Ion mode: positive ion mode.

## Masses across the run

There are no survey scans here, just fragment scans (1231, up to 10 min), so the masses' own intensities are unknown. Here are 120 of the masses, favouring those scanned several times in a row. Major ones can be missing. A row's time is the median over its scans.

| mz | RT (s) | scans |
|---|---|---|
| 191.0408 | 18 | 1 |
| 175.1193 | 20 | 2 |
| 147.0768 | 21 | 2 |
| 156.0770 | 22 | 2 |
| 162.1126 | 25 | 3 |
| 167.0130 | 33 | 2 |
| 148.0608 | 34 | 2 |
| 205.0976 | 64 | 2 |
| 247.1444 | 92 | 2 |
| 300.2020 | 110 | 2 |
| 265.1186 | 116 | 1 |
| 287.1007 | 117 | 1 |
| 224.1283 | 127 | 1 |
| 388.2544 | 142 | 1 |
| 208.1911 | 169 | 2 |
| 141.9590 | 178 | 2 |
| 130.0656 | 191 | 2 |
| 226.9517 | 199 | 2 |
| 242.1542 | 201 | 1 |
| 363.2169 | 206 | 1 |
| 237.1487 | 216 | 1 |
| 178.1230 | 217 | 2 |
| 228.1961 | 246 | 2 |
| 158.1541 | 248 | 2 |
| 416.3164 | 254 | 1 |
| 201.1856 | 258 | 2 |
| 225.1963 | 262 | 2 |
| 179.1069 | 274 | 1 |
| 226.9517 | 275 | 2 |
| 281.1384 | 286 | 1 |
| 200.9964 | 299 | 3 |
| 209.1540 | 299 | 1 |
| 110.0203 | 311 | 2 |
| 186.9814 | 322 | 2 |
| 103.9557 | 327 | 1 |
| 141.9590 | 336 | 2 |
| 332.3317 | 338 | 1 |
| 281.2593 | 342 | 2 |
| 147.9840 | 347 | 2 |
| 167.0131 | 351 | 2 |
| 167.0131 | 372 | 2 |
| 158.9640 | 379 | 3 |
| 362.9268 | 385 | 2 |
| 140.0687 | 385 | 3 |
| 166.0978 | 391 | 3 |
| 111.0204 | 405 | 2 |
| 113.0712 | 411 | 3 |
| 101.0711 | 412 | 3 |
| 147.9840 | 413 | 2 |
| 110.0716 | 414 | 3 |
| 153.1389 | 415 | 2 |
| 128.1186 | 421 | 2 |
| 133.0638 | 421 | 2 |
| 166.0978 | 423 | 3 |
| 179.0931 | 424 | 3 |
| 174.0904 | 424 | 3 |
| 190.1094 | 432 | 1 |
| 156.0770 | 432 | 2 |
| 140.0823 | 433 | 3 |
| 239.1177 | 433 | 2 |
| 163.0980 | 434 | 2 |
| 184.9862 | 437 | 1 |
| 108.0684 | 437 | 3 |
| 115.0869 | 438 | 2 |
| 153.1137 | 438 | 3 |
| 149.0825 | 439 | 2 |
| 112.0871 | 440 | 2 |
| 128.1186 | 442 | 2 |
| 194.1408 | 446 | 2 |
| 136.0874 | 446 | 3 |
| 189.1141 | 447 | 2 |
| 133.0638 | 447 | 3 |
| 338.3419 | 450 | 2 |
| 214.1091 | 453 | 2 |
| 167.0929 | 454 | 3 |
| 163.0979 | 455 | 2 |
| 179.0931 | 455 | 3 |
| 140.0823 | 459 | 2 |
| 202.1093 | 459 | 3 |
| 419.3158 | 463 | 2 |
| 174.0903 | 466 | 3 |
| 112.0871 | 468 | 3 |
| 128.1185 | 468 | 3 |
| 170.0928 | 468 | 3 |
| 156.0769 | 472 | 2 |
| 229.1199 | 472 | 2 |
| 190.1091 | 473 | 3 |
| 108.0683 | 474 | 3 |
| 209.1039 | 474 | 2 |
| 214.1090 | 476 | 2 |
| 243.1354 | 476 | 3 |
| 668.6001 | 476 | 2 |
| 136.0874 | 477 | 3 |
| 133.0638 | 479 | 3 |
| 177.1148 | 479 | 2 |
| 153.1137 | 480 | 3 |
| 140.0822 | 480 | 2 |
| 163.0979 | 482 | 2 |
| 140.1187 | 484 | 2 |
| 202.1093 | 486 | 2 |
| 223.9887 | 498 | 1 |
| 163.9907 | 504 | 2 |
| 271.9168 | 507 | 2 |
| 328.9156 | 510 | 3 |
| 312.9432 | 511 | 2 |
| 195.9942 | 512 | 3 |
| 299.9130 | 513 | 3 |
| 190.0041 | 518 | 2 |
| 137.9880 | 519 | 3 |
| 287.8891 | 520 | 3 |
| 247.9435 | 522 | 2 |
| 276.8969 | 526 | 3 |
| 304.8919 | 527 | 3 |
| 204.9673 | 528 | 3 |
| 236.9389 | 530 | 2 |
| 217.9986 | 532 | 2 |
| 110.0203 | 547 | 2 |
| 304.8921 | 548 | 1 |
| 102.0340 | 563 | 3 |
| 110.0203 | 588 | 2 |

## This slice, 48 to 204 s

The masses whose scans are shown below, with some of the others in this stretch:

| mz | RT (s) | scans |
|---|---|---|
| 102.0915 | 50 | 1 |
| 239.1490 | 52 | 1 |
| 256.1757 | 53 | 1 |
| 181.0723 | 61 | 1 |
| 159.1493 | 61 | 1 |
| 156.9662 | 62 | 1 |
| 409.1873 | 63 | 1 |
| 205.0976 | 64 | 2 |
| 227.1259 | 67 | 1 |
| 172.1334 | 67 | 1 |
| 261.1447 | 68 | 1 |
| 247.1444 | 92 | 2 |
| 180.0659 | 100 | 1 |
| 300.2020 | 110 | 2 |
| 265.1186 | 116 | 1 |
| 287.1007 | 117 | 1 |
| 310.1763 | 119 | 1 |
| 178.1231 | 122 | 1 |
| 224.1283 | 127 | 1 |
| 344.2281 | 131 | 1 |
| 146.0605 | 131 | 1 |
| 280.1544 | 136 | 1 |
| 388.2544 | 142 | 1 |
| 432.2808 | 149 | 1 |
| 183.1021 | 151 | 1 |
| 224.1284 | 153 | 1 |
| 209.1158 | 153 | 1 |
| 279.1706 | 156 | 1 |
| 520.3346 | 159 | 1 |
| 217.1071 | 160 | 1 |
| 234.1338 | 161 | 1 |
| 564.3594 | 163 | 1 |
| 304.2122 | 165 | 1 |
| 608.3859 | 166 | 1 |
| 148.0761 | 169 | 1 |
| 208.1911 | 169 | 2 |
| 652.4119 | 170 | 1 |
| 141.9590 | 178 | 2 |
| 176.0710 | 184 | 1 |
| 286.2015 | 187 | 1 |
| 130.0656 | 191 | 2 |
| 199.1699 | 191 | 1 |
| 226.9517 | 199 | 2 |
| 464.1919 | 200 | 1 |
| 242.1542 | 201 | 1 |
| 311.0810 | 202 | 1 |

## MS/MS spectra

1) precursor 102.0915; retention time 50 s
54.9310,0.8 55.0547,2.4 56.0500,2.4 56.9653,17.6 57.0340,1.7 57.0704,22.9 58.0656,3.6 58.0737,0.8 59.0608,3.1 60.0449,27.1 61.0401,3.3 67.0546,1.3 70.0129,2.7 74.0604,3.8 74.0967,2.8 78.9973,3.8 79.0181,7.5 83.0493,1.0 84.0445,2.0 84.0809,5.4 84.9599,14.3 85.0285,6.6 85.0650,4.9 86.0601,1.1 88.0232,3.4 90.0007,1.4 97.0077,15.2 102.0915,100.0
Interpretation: Ion formula C5H12NO+; adduct and structure open.

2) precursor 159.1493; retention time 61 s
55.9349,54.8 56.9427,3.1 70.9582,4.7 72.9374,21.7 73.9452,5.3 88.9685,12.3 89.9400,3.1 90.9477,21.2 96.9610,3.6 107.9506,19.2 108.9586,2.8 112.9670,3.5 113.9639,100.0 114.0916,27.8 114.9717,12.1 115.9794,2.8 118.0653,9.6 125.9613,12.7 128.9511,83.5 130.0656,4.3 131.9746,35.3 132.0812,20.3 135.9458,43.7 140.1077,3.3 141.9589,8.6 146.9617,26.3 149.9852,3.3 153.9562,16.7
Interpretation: Reads as inorganic or metal-containing ion. Confidence 0.80.

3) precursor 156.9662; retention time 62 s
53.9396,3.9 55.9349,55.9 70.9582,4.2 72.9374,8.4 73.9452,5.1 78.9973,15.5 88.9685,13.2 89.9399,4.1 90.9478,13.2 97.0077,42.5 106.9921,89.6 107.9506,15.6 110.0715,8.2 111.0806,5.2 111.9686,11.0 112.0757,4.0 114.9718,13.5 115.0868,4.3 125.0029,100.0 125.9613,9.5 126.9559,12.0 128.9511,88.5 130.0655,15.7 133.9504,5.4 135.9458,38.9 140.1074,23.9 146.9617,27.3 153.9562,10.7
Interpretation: Reads as inorganic or metal-containing ion. Confidence 0.80.

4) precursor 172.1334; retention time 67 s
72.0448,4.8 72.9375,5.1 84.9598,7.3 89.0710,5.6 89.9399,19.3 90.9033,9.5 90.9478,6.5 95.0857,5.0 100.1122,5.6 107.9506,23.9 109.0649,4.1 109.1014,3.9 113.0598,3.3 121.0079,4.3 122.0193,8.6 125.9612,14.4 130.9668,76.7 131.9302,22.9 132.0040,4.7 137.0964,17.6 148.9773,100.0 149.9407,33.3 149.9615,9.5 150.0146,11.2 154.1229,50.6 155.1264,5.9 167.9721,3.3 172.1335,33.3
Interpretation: Ion formula C9H18NO2+; adduct and structure open. Much of the strong signal is not assigned to this ion.

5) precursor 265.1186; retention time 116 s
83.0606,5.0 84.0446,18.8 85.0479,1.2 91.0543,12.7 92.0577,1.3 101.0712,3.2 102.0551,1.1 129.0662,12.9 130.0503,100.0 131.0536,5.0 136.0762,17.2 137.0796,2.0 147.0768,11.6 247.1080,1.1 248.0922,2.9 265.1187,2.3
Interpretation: Putatively Phenylacetylglutamine (C13H16N2O4, [M+H]+): NC(=O)CCC(NC(=O)Cc1ccccc1)C(=O)O. Compound class: Carboxylic acids and derivatives.
Fragment ions:
  m/z 83.0606 C4H7N2+
  m/z 84.0446 C4H6NO+
  m/z 91.0543 C7H7+ benzyl/tropylium
  m/z 101.0712 C4H9N2O+
  m/z 102.0551 C4H8NO2+
  m/z 129.0662 C5H9N2O2+
  m/z 130.0503 C5H8NO3+ (*C(CCC(N)=O)C(=O)O)
  m/z 136.0762 C8H10NO+ (*NC(=O)Cc1ccccc1)
  m/z 147.0768 C5H11N2O3+ (*NC(CCC(N)=O)C(=O)O)
  m/z 247.1080 C13H15N2O3+ (loss of H2O)
  m/z 248.0922 C13H14NO4+ (loss of NH3)
  m/z 265.1187 C13H17N2O4+ (precursor)

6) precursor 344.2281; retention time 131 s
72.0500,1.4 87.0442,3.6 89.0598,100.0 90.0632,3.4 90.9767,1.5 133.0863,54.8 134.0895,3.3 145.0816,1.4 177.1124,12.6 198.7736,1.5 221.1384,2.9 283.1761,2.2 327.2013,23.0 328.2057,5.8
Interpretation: [M+NH4]+ of C14H30O8: heptaethylene glycol, OCCOCCOCCOCCOCCOCCOCCO. Confidence 0.96. Likely class: Organooxygen compounds.
Possible structures for C14H30O8 [M+NH4]+ (probability):
  heptaethylene glycol, OCCOCCOCCOCCOCCOCCOCCO 0.96
  not listed 0.04
Fragment ions:
  m/z 89.0598 C4H9O2+ (*CCOCCO)
  m/z 133.0863 C6H13O3+ (*CCOCCOCCO)
  m/z 177.1124 C8H17O4+ (*CCOCCOCCOCCO)
  m/z 327.2013 C14H31O8+ (loss of NH3)

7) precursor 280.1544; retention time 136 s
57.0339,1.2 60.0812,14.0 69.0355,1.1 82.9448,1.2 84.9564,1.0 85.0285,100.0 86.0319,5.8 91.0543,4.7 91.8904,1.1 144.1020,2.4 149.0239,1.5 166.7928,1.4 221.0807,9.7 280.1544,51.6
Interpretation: Putatively Phenylacetyl-carnitine (C15H22NO4, [M]+): C[N+](C)(C)CC(CC(=O)O)OC(=O)Cc1ccccc1 Regioisomers cannot be ruled out by MS2.
Fragment ions:
  m/z 60.0812 C3H10N+ protonated trimethylamine
  m/z 85.0285 C4H5O2+ acylcarnitine marker
  m/z 91.0543 C7H7+ benzyl/tropylium
  m/z 144.1020 C7H14NO2+
  m/z 221.0807 C12H13O4+ (*CC(CC(=O)O)OC(=O)Cc1ccccc1)
  m/z 280.1544 C15H22NO4+ (precursor)

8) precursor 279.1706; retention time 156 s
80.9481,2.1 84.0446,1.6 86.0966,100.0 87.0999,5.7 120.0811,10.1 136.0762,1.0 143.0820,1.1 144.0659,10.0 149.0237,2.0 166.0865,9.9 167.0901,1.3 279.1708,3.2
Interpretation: Ion C15H23N2O3+, likely [M+H]+ of C15H22N2O3; structure open. Confidence 1.00. Likely class: Carboxylic acids and derivatives.
Possible structures for C15H22N2O3 [M+H]+ (probability):
  H-Leu-Phe-OH, CC(C)CC(N)C(=O)NC(Cc1ccccc1)C(=O)O 0.21
  H-Ile-Phe, CCC(C)C(N)C(=O)NC(Cc1ccccc1)C(=O)O 0.12
  not listed 0.67
Fragment ions:
  m/z 86.0966 C5H12N+
  m/z 120.0811 C8H10N+
  m/z 144.0659 C6H10NO3+
  m/z 166.0865 C9H12NO2+
  m/z 279.1708 C15H23N2O3+ (precursor)

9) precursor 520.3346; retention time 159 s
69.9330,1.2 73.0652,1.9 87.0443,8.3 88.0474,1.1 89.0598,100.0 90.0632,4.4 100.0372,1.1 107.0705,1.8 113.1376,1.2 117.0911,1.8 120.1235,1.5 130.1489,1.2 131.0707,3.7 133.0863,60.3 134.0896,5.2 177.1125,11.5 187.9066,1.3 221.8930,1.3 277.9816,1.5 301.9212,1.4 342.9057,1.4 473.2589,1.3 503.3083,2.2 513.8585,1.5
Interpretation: undecaethylene glycol, C22H46O12, [M+NH4]+, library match (level 2). SMILES O(CCOCCOCCO)CCOCCOCCOCCOCCOCCOCCOCCO Regioisomers cannot be ruled out by MS2. Class: Organic oxygen compounds / Organooxygen compounds.
Fragment ions:
  m/z 73.0652 C4H9O+
  m/z 87.0443 C4H7O2+
  m/z 89.0598 C4H9O2+ (*CCOCCO)
  m/z 131.0707 C6H11O3+
  m/z 133.0863 C6H13O3+ (*CCOCCOCCO)
  m/z 177.1125 C8H17O4+ (*CCOCCOCCOCCO)
  m/z 503.3083 C22H47O12+ (loss of NH3)

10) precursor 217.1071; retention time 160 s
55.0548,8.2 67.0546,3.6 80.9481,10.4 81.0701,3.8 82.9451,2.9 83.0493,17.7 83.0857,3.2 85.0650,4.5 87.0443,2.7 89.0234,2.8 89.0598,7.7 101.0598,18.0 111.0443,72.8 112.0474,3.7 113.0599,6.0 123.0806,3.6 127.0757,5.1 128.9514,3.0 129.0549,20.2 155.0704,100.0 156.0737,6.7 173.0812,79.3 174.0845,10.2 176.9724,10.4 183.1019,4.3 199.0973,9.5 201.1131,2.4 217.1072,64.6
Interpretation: Ion formula C10H17O5+; adduct and structure open. Confidence 0.99.
Fragment ions:
  m/z 55.0548 C4H7+
  m/z 83.0493 C5H7O+
  m/z 85.0650 C5H9O+
  m/z 89.0598 C4H9O2+
  m/z 101.0598 C5H9O2+
  m/z 111.0443 C6H7O2+
  m/z 113.0599 C6H9O2+
  m/z 127.0757 C7H11O2+ (loss of C3H6O3)
  m/z 129.0549 C6H9O3+ (loss of C4H8O2)
  m/z 155.0704 C8H11O3+ (loss of C2H6O2)
  m/z 173.0812 C8H13O4+ (loss of C2H4O)
  m/z 199.0973 C10H15O4+ (loss of H2O)
  m/z 217.1072 C10H17O5+ (precursor)

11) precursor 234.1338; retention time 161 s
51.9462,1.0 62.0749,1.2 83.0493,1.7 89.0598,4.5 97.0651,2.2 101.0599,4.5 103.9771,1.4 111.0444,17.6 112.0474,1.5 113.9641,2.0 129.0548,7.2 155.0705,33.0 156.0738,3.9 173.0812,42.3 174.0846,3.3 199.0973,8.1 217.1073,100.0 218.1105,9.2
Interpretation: Ion formula C10H20NO5+; adduct and structure open. Confidence 1.00.
Fragment ions:
  m/z 89.0598 C4H9O2+
  m/z 101.0599 C5H9O2+
  m/z 111.0444 C6H7O2+
  m/z 129.0548 C6H9O3+
  m/z 155.0705 C8H11O3+
  m/z 173.0812 C8H13O4+ (loss of C2H7NO)
  m/z 199.0973 C10H15O4+ (loss of H2O + NH3)
  m/z 217.1073 C10H17O5+ (loss of NH3)

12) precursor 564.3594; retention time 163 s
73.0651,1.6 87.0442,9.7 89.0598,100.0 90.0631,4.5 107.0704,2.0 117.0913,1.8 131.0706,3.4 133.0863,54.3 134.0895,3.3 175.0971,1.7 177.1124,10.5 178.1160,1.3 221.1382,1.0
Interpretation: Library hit: dodecaethylene glycol; C24H50O13; [M+NH4]+; O(CCO)CCOCCOCCOCCOCCOCCOCCOCCOCCOCCOCCO. No standard was run, so an isomer is possible. Class: Organic oxygen compounds / Organooxygen compounds.
Fragment ions:
  m/z 73.0651 C4H9O+
  m/z 87.0442 C4H7O2+
  m/z 89.0598 C4H9O2+ (*CCOCCO)
  m/z 117.0913 C6H13O2+
  m/z 131.0706 C6H11O3+
  m/z 133.0863 C6H13O3+ (*CCOCCOCCO)
  m/z 175.0971 C8H15O4+
  m/z 177.1124 C8H17O4+ (*CCOCCOCCOCCO)
  m/z 221.1382 C10H21O5+ (*CCOCCOCCOCCOCCO)

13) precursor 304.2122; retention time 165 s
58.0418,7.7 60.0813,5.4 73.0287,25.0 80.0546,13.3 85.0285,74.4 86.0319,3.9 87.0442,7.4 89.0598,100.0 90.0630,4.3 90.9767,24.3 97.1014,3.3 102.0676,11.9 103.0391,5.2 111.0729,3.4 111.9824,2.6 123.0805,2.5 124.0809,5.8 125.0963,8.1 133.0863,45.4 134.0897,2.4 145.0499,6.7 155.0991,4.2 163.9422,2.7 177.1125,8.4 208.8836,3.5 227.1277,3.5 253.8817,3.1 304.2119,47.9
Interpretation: [M+H]+ of CAR 8:0;O, C15H29NO5 (rule-based lipid annotation). Only the carbons, unsaturation and extra oxygens of the chain are known.
Fragment ions:
  m/z 60.0813 C3H10N+
  m/z 73.0287 C3H5O2+
  m/z 85.0285 C4H5O2+
  m/z 87.0442 C4H7O2+
  m/z 89.0598 C4H9O2+
  m/z 103.0391 C4H7O3+
  m/z 125.0963 C8H13O+
  m/z 133.0863 C6H13O3+
  m/z 145.0499 C6H9O4+
  m/z 177.1125 C8H17O4+
  m/z 304.2119 C15H30NO5+ (precursor)

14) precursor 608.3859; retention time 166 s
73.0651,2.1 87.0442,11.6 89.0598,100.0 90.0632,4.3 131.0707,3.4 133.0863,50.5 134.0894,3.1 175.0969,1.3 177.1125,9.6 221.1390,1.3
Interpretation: Level 3: C26H54O14 | [M+NH4]+ | HO-PEG13-OH or isomer | C(COCCOCCO)OCCOCCOCCOCCOCCOCCOCCOCCOCCOCCO.
Fragment ions:
  m/z 73.0651 C4H9O+
  m/z 87.0442 C4H7O2+
  m/z 89.0598 C4H9O2+
  m/z 133.0863 C6H13O3+
  m/z 177.1125 C8H17O4+
  m/z 221.1390 C10H21O5+

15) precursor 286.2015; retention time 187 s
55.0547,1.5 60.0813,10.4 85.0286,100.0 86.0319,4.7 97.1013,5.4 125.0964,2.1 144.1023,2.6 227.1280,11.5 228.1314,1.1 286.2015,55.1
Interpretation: Ion formula C15H28NO4+; adduct and structure open. Confidence 1.00. Likely class: Fatty Acyls.
Fragment ions:
  m/z 60.0813 C3H10N+
  m/z 85.0286 C4H5O2+
  m/z 97.1013 C7H13+
  m/z 227.1280 C12H19O4+ (loss of C3H9N)
  m/z 286.2015 C15H28NO4+ (precursor)

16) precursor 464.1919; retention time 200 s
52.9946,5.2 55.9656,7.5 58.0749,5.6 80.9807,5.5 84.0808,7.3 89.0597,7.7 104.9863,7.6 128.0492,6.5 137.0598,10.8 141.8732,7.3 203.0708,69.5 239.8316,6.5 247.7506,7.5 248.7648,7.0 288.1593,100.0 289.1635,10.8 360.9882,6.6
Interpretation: Ion C23H30NO9+, likely [M+H]+ of C23H29NO9; structure open. Confidence 0.92. Likely class: Organooxygen compounds.
Possible structures for C23H29NO9 [M+H]+ (probability):
  COc1cc(C=CC=CC(=O)N2CCCCC2)ccc1OC1OC(C(=O)O)C(O)C(O)C1O (in silico) 0.20
  not listed 0.80
Fragment ions:
  m/z 84.0808 C5H10N+
  m/z 89.0597 C4H9O2+
  m/z 128.0492 C9H6N+
  m/z 137.0598 C8H9O2+
  m/z 203.0708 C12H11O3+
  m/z 288.1593 C17H22NO3+

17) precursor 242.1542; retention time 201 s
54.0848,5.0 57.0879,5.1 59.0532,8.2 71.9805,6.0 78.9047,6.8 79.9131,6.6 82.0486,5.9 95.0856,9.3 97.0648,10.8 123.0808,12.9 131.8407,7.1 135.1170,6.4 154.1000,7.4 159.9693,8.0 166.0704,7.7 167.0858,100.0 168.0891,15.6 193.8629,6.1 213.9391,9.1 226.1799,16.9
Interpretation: Best ion formula, uncertain: C16H20NO+. Confidence 0.82.
Fragment ions:
  m/z 95.0856 C7H11+
  m/z 97.0648 C6H9O+
  m/z 123.0808 C8H11O+
  m/z 135.1170 C10H15+
  m/z 167.0858 C13H11+ (loss of C3H9NO)

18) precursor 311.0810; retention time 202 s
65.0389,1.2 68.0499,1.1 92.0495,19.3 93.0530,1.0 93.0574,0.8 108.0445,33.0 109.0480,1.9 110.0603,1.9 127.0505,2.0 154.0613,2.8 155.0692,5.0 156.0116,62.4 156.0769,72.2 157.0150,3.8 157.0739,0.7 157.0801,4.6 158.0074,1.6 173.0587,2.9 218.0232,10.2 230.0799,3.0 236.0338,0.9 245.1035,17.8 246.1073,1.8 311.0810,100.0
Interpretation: Putatively Sulfadimethoxine (C12H14N4O4S, [M+H]+): COc1cc(NS(=O)(=O)c2ccc(N)cc2)nc(OC)n1 Ambiguous: Sulfadoxine (COc1ncnc(NS(=O)(=O)c2ccc(N)cc2)c1OC) fits too. Compound class: Benzenoids > Benzene and substituted derivatives.
Fragment ions:
  m/z 65.0389 C5H5+
  m/z 92.0495 C6H6N+
  m/z 108.0445 C6H6NO+
  m/z 110.0603 C6H8NO+
  m/z 127.0505 C5H7N2O2+
  m/z 154.0613 C6H8N3O2+
  m/z 156.0116 C6H6NO2S+
  m/z 156.0769 C6H10N3O2+
  m/z 218.0232 C6H8N3O4S+ (loss of C6H7N)
  m/z 245.1035 C12H13N4O2+ (loss of H2O2S)
  m/z 311.0810 C12H15N4O4S+ (precursor)

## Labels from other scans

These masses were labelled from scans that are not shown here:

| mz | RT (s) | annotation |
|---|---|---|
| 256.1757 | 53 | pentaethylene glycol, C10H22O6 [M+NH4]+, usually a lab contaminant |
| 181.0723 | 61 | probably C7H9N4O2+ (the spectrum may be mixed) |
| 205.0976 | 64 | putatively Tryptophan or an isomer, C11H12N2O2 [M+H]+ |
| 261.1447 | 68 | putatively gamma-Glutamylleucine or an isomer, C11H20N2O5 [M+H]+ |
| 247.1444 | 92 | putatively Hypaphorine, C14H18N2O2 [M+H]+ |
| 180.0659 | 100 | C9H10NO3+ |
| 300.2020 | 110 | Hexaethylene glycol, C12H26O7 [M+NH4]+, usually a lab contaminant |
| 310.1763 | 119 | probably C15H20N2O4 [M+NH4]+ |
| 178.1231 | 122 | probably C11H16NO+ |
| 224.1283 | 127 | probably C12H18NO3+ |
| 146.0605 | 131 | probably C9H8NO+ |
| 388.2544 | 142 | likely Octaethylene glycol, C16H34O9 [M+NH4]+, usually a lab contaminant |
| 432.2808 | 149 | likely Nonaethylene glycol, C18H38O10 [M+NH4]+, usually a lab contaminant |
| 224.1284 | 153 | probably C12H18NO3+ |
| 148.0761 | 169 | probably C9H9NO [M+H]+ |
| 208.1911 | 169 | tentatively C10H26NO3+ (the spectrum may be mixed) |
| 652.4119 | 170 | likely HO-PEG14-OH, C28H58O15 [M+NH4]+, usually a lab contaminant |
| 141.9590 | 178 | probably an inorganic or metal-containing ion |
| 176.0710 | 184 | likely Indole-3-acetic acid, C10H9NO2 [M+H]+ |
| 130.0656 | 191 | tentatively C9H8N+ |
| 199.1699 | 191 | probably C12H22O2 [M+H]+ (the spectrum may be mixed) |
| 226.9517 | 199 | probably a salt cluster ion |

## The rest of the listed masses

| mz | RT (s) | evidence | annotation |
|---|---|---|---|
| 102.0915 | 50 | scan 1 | probably C5H12NO+ |
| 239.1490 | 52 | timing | probably [M+H]+ of the molecule that gives 256.1757 (pentaethylene glycol), usually a lab contaminant |
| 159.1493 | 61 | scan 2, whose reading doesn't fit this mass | unknown |
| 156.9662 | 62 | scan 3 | probably an inorganic or metal-containing ion |
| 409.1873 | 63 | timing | probably [2M+H]+ of the molecule that gives 205.0976 (putatively Tryptophan or an isomer) |
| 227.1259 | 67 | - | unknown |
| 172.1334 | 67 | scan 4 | probably C9H18NO2+ (the spectrum may be mixed) |
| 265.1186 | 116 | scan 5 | putatively Phenylacetylglutamine, C13H16N2O4 [M+H]+ |
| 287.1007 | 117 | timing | probably [M+Na]+ of the molecule that gives 265.1186 (putatively Phenylacetylglutamine) |
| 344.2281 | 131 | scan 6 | heptaethylene glycol, C14H30O8 [M+NH4]+, usually a lab contaminant |
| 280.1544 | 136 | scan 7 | putatively Phenylacetyl-carnitine, C15H22NO4 [M]+ |
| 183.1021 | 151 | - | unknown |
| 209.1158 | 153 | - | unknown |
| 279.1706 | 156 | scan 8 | probably C15H22N2O3 [M+H]+ |
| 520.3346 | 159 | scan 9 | putatively undecaethylene glycol, C22H46O12 [M+NH4]+, usually a lab contaminant |
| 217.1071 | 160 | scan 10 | C10H17O5+ |
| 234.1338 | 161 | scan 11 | C10H20NO5+ |
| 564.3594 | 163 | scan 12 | putatively dodecaethylene glycol, C24H50O13 [M+NH4]+, usually a lab contaminant |
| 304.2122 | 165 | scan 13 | CAR 8:0;O, C15H29NO5 [M+H]+ |
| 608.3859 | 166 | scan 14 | tentatively HO-PEG13-OH or an isomer, C26H54O14 [M+NH4]+, usually a lab contaminant |
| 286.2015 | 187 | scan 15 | C15H28NO4+ |
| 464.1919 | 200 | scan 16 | probably C23H29NO9 [M+H]+ |
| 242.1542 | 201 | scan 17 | tentatively C16H20NO+ |
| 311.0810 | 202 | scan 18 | putatively Sulfadimethoxine or an isomer, C12H14N4O4S [M+H]+, often an added standard |

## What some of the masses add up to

- At 53 s, 2 masses probably come from one molecule, pentaethylene glycol (C10H22O6), usually a lab contaminant: 256.1757 [M+NH4]+ and 239.1490 [M+H]+.
- At 64 s, 2 masses probably come from one molecule, putatively Tryptophan or an isomer (C11H12N2O2): 205.0976 [M+H]+ and 409.1873 [2M+H]+.
- At 116 s, 2 masses probably come from one molecule, putatively Phenylacetylglutamine (C13H16N2O4): 265.1186 [M+H]+ and 287.1007 [M+Na]+.